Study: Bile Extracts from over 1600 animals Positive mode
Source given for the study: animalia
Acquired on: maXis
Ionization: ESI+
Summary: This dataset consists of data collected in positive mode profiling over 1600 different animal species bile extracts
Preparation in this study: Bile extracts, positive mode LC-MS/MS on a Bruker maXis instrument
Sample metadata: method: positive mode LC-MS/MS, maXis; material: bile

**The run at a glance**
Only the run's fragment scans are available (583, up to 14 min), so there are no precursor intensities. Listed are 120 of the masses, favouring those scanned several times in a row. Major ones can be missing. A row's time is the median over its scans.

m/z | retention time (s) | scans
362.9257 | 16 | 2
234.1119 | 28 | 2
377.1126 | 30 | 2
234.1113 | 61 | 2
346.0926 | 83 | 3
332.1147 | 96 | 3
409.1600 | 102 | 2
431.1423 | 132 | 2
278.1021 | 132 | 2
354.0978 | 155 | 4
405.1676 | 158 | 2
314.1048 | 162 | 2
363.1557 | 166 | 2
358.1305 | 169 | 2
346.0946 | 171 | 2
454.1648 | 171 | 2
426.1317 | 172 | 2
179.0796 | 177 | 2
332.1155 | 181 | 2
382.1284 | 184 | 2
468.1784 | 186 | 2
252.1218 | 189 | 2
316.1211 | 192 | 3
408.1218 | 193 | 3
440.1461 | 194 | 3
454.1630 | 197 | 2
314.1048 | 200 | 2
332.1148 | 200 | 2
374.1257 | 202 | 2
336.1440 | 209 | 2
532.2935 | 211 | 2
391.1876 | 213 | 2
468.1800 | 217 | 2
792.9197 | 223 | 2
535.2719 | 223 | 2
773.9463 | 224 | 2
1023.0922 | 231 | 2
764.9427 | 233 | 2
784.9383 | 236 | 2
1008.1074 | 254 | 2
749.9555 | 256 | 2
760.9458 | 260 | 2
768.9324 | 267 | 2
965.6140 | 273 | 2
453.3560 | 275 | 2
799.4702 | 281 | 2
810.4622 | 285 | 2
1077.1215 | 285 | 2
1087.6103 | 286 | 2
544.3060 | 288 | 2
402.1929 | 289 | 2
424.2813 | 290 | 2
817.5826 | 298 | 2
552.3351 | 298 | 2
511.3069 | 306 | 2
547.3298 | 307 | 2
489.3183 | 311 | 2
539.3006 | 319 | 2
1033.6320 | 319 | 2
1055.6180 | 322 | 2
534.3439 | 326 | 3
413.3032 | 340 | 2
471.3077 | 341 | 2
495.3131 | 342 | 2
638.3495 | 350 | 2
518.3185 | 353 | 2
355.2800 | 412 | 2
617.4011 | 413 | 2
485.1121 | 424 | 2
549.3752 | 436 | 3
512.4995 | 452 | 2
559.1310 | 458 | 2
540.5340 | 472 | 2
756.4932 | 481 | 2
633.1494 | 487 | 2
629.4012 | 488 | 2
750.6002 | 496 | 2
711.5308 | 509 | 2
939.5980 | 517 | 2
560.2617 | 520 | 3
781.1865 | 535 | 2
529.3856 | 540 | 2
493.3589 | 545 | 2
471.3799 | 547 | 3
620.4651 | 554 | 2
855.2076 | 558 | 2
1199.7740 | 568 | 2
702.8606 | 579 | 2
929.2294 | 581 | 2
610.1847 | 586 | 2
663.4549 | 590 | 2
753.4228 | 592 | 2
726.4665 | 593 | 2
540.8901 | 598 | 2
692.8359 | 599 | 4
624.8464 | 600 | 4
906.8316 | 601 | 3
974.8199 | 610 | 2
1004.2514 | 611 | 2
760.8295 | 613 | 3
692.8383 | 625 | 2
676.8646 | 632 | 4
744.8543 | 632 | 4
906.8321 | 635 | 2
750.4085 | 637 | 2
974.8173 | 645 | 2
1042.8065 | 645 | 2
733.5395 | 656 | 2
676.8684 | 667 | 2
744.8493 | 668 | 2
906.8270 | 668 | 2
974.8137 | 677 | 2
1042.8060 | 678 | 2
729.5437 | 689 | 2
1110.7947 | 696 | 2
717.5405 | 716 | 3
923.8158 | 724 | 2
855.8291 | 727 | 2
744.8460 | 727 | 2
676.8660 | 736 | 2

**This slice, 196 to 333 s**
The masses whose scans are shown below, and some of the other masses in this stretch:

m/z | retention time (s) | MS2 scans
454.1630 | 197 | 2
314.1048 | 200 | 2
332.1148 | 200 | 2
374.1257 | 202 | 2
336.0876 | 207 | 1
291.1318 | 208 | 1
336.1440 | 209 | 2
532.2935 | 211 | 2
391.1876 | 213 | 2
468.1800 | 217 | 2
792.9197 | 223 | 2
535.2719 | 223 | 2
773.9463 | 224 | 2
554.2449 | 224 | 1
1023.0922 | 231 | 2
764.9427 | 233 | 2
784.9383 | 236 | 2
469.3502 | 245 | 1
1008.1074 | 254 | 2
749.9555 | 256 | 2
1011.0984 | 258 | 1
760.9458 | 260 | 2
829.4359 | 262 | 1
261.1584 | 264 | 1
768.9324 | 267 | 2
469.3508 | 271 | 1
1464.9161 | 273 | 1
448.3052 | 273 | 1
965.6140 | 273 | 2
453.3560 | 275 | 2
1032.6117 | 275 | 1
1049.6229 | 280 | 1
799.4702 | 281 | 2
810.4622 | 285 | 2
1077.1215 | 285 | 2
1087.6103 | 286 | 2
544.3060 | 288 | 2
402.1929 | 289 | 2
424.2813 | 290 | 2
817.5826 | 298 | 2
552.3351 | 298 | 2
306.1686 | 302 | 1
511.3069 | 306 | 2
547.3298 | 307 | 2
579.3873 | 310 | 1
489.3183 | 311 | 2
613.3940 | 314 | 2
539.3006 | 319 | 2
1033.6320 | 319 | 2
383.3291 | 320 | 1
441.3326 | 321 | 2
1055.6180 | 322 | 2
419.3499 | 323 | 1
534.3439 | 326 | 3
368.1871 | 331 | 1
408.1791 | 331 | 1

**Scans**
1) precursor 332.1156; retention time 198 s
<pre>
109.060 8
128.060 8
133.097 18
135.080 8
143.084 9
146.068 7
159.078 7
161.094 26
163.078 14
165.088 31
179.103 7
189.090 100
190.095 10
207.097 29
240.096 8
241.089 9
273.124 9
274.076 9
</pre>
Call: Tentative composition C14H22NO6S+. A better scan would help confirm this. Much of the strong signal is not assigned to this ion.

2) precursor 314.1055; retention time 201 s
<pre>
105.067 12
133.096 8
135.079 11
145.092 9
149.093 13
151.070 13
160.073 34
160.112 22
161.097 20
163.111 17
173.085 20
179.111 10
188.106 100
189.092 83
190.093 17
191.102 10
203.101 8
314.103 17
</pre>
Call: Tentative composition C14H20NO5S+.
Fragment ions: 314.103 precursor | 188.106 C12H14NO+ | 163.111 C11H15O+ | 161.097 C11H13O+ | 160.112 C11H14N+

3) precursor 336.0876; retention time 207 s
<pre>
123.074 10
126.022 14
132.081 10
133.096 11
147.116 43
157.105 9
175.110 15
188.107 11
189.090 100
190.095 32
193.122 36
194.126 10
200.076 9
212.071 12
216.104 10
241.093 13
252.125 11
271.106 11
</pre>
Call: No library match. Formula: undetermined. Fragments with one fitting formula: 147.116 C11H15+, 132.081 C9H10N+.

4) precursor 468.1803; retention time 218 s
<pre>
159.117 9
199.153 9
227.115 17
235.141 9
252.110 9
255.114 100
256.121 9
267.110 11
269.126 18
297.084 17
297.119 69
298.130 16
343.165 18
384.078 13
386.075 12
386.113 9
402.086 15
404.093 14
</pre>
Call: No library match. Formula: undetermined. Fragments with one fitting formula: 159.117 C12H15+.

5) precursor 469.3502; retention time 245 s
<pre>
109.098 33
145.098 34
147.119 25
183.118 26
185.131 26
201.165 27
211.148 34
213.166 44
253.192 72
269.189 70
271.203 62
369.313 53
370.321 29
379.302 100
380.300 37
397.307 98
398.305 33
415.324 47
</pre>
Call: Tentative composition C27H49O6+. A better scan would help confirm this. Much of the strong signal is not assigned to this ion.

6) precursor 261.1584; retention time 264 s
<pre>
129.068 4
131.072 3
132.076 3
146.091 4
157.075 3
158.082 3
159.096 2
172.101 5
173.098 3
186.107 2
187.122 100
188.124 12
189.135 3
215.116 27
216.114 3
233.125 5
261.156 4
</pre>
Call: Tentative composition C15H21N2O2+.
Fragment ions: 215.116 C13H15N2O+ (loss of C2H6O) | 187.122 C12H15N2+ (loss of C3H6O2)

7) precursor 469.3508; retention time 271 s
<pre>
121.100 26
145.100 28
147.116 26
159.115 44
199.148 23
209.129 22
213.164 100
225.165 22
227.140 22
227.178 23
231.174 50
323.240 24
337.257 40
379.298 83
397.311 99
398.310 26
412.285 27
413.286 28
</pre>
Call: C27H49O6+; most likely C27H48O6 as [M+H]+. No structure assigned. Class: Steroids and steroid derivatives. A better scan would help confirm this.
Ranked candidates for C27H48O6 [M+H]+: CC(C(O)CCC(C)(O)CO)C1CCC2C3C(O)CC4CC(O)CCC4(C)C3CC(O)C12C (in silico), p=0.08 | CC(C(O)CCC(CO)CO)C1CCC2C3C(O)CC4CC(O)CCC4(C)C3CC(O)C12C (in silico), p=0.04 | something else, p=0.88
Fragment ions: 397.311 C27H41O2+ | 379.298 C27H39O+ | 337.257 C17H37O6+ | 323.240 C16H35O6+ | 231.174 C16H23O+ | 227.178 C17H23+ | 213.164 C16H21+ | 199.148 C15H19+ | 147.116 C11H15+ | 145.100 C11H13+ | 121.100 C9H13+

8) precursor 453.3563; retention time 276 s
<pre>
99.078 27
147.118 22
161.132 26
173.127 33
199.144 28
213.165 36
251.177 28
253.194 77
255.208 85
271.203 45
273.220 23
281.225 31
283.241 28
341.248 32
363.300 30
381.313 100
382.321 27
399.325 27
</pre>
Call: C27H49O5+; most likely C27H48O5 as [M+H]+. No structure assigned. Much of the strong signal is not assigned to this ion.

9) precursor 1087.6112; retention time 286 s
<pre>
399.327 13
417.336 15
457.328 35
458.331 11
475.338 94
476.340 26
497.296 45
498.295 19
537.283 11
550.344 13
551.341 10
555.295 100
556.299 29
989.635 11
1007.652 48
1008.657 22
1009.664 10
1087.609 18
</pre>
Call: Composition C54H96NaO16S2+; not identified further. Class: Steroids and steroid derivatives.
Fragment ions: 1087.609 precursor | 1007.652 C54H96NaO13S+ (loss of SO3) | 989.635 C54H94NaO12S+ (loss of H2O4S)

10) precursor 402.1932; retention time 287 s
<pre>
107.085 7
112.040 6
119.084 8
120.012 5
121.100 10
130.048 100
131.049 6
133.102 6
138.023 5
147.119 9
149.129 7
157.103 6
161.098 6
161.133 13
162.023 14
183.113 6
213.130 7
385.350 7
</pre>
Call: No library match. Formula: undetermined. Fragments with one fitting formula: 161.133 C12H17+, 133.102 C10H13+, 121.100 C9H13+, 107.085 C8H11+.

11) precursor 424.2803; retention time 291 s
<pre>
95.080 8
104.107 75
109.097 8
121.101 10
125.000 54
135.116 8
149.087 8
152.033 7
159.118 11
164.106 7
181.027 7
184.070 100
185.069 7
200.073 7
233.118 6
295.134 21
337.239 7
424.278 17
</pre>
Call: Tentative composition C20H43NO6P+. A better scan would help confirm this.
Fragment ions: 424.278 precursor | 233.118 C14H17O3+ | 164.106 C10H14NO+ | 135.116 C10H15+ | 125.000 C2H6O4P+ | 121.101 C9H13+ | 104.107 C5H14NO+

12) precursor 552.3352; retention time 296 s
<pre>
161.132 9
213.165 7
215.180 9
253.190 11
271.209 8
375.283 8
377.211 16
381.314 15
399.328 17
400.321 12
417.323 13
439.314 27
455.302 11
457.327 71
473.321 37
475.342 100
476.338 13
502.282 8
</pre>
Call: Composition C30H50NO6S+; not identified further. Class: Steroids and steroid derivatives. A better scan would help confirm this.
Fragment ions: 475.342 C29H47O5+ (loss of CH3NOS) | 455.302 C28H41NO4+• | 381.314 C27H41O+ | 271.209 C16H31OS+ | 215.180 C16H23+ | 213.165 C13H25S+ | 161.132 C12H17+

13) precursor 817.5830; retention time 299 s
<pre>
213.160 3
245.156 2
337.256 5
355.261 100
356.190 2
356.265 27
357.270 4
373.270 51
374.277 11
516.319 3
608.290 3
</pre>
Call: Composition C48H81O10+; not identified further. A better scan would help confirm this.
Fragment ions: 355.261 C24H35O2+ | 337.256 C17H37O6+

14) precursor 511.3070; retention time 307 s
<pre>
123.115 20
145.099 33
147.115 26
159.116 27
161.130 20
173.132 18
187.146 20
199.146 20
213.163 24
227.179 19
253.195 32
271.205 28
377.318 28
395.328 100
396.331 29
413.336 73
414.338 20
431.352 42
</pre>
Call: Tentative composition C28H47O6S+. A better scan would help confirm this. Much of the strong signal is not assigned to this ion.

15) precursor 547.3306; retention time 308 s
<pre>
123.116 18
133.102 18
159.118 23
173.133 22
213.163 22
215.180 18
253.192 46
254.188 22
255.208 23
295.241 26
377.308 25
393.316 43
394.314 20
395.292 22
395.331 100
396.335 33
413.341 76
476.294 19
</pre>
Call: C28H51O8S+; most likely C28H50O8S as [M+H]+. No structure assigned.

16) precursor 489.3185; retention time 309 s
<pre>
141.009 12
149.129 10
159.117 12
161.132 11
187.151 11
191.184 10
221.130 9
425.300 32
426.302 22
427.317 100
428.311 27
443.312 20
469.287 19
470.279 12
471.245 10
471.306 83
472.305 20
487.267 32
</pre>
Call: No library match. Formula: undetermined. Losses from the precursor: H2O to 471.306, CH2O2 to 443.312, CH2O2 + H2O to 425.300. Fragments with one fitting formula: 161.132 C12H17+, 159.117 C12H15+.

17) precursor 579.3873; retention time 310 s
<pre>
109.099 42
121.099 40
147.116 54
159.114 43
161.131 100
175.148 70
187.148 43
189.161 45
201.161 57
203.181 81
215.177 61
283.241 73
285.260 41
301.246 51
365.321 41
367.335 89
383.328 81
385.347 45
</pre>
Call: Composition C33H55O8+; not identified further. Class: Steroids and steroid derivatives.
Fragment ions: 385.347 C27H45O+ | 383.328 C27H43O+ | 367.335 C27H43+ | 365.321 C27H41+ | 283.241 C21H31+ | 187.148 C14H19+ | 175.148 C13H19+ | 161.131 C12H17+ | 147.116 C11H15+

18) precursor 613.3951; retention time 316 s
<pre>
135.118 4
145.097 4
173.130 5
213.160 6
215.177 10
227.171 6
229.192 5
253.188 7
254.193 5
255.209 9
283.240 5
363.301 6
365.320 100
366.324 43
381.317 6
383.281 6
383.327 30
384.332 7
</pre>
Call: Tentative composition C33H57O10+. A better scan would help confirm this. Much of the strong signal is not assigned to this ion.

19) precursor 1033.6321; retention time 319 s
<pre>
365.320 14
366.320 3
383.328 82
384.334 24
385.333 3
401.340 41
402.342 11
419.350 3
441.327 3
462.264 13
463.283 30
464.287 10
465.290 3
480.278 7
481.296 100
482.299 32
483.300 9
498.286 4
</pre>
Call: Tentative composition C54H97O14S2+.
Fragment ions: 463.283 C30H39O4+ | 401.340 C27H45O2+ | 383.328 C27H43O+ | 365.320 C27H41+

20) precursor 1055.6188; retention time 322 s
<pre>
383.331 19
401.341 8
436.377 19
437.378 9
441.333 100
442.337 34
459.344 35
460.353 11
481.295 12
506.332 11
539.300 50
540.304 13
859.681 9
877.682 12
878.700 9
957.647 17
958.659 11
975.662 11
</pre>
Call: Tentative composition C54H96NaO14S2+. This ion alone may not settle the call.
Fragment ions: 958.659 C54H95NaO10S+• | 957.647 C54H94NaO10S+ (loss of H2O4S) | 383.331 C27H43O+

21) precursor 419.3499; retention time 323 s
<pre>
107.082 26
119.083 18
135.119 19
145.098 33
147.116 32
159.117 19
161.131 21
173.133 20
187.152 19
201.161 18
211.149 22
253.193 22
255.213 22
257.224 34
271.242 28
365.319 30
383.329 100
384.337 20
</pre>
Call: Composition C27H47O3+; not identified further. This ion alone may not settle the call.
Fragment ions: 384.337 C27H44O+• | 383.329 C27H43O+ (loss of 2 H2O) | 365.319 C27H41+ (loss of 3 H2O) | 271.242 C20H31+ | 211.149 C16H19+ | 173.133 C13H17+ | 161.131 C12H17+ | 159.117 C12H15+ | 147.116 C11H15+

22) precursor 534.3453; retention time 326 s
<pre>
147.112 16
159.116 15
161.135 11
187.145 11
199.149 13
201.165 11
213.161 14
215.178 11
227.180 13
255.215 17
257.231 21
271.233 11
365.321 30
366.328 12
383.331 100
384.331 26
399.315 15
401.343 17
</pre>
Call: Tentative composition C27H52NO7S+. A better scan would help confirm this.
Fragment ions: 401.343 C24H49O2S+ | 384.331 C23H46NOS+ | 383.331 C24H47OS+ | 365.321 C24H45S+ | 257.231 C16H33S+ | 255.215 C16H31S+ | 227.180 C17H23+ | 215.178 C16H23+ | 201.165 C15H21+ | 199.149 C15H19+ | 161.135 C9H21S+ | 159.116 C12H15+

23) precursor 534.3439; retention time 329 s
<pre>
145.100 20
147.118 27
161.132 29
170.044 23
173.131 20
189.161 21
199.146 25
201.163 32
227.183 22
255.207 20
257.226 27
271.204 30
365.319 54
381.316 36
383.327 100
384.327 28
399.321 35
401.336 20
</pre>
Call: Composition C27H52NO7S+; not identified further. A better scan would help confirm this.

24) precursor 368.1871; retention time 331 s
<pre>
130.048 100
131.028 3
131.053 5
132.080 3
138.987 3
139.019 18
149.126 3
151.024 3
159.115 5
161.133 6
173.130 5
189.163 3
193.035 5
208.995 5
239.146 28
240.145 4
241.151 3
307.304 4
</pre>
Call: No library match. Formula: undetermined. Losses from the precursor: C5H7NO3 to 239.146. Fragments with one fitting formula: 161.133 C12H17+.

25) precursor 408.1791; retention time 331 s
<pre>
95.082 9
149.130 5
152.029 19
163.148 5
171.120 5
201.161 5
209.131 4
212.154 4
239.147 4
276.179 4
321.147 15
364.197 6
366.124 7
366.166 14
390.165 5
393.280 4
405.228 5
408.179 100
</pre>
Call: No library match. Formula: undetermined. Fragments with one fitting formula: 163.148 C12H19+.

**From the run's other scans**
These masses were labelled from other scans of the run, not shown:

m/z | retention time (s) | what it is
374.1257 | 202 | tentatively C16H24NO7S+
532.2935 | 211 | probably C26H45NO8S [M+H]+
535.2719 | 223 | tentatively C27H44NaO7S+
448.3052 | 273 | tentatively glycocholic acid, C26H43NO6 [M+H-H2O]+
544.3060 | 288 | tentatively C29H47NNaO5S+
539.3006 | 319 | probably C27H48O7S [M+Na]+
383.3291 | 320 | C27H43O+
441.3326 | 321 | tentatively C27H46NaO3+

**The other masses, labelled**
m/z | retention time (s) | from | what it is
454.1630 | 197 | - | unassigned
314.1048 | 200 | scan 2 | tentatively C14H20NO5S+
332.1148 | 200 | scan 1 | tentatively C14H22NO6S+ (the spectrum may be mixed)
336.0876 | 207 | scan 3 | unassigned
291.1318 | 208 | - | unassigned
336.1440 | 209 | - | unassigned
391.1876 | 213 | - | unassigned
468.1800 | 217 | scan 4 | unassigned
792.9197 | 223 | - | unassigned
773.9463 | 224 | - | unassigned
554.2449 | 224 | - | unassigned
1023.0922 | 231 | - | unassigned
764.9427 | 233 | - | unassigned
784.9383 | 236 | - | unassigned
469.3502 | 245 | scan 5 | tentatively C27H49O6+ (the spectrum may be mixed)
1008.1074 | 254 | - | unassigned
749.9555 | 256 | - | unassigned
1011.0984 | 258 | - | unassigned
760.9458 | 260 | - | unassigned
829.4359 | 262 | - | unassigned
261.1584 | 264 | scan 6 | tentatively C15H21N2O2+
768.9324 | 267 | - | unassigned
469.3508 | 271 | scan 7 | probably C27H48O6 [M+H]+
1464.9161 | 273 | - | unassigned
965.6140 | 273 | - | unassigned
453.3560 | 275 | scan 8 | probably C27H48O5 [M+H]+ (the spectrum may be mixed)
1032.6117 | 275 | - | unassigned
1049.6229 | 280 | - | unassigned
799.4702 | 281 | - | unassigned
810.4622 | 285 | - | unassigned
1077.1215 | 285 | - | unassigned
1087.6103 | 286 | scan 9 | C54H96NaO16S2+
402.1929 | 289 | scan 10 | unassigned
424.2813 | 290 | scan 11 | tentatively C20H43NO6P+
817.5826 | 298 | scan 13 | probably C48H81O10+
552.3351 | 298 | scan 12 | probably C30H50NO6S+
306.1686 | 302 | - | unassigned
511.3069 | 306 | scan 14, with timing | probably [M+H-2H2O]+ of the molecule that gives 547.3298 (C28H50O8S)
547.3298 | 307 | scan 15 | probably C28H50O8S [M+H]+
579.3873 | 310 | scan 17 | C33H55O8+
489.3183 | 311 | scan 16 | unassigned
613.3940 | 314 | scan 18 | tentatively C33H57O10+ (the spectrum may be mixed)
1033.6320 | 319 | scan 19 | tentatively C54H97O14S2+
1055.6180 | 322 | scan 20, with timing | probably [2M+Na]+ of the molecule that gives 539.3006 (C27H48O7S)
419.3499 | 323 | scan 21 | probably C27H47O3+
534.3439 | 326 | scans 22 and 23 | tentatively C27H52NO7S+
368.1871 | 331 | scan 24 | unassigned
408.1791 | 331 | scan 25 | unassigned

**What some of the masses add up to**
- At 307 s, 2 masses probably come from one molecule, C28H50O8S: 547.3298 [M+H]+ and 511.3069 [M+H-2H2O]+.
- At 319 s, 2 masses probably come from one molecule, C27H48O7S: 539.3006 [M+Na]+ and 1055.6180 [2M+Na]+.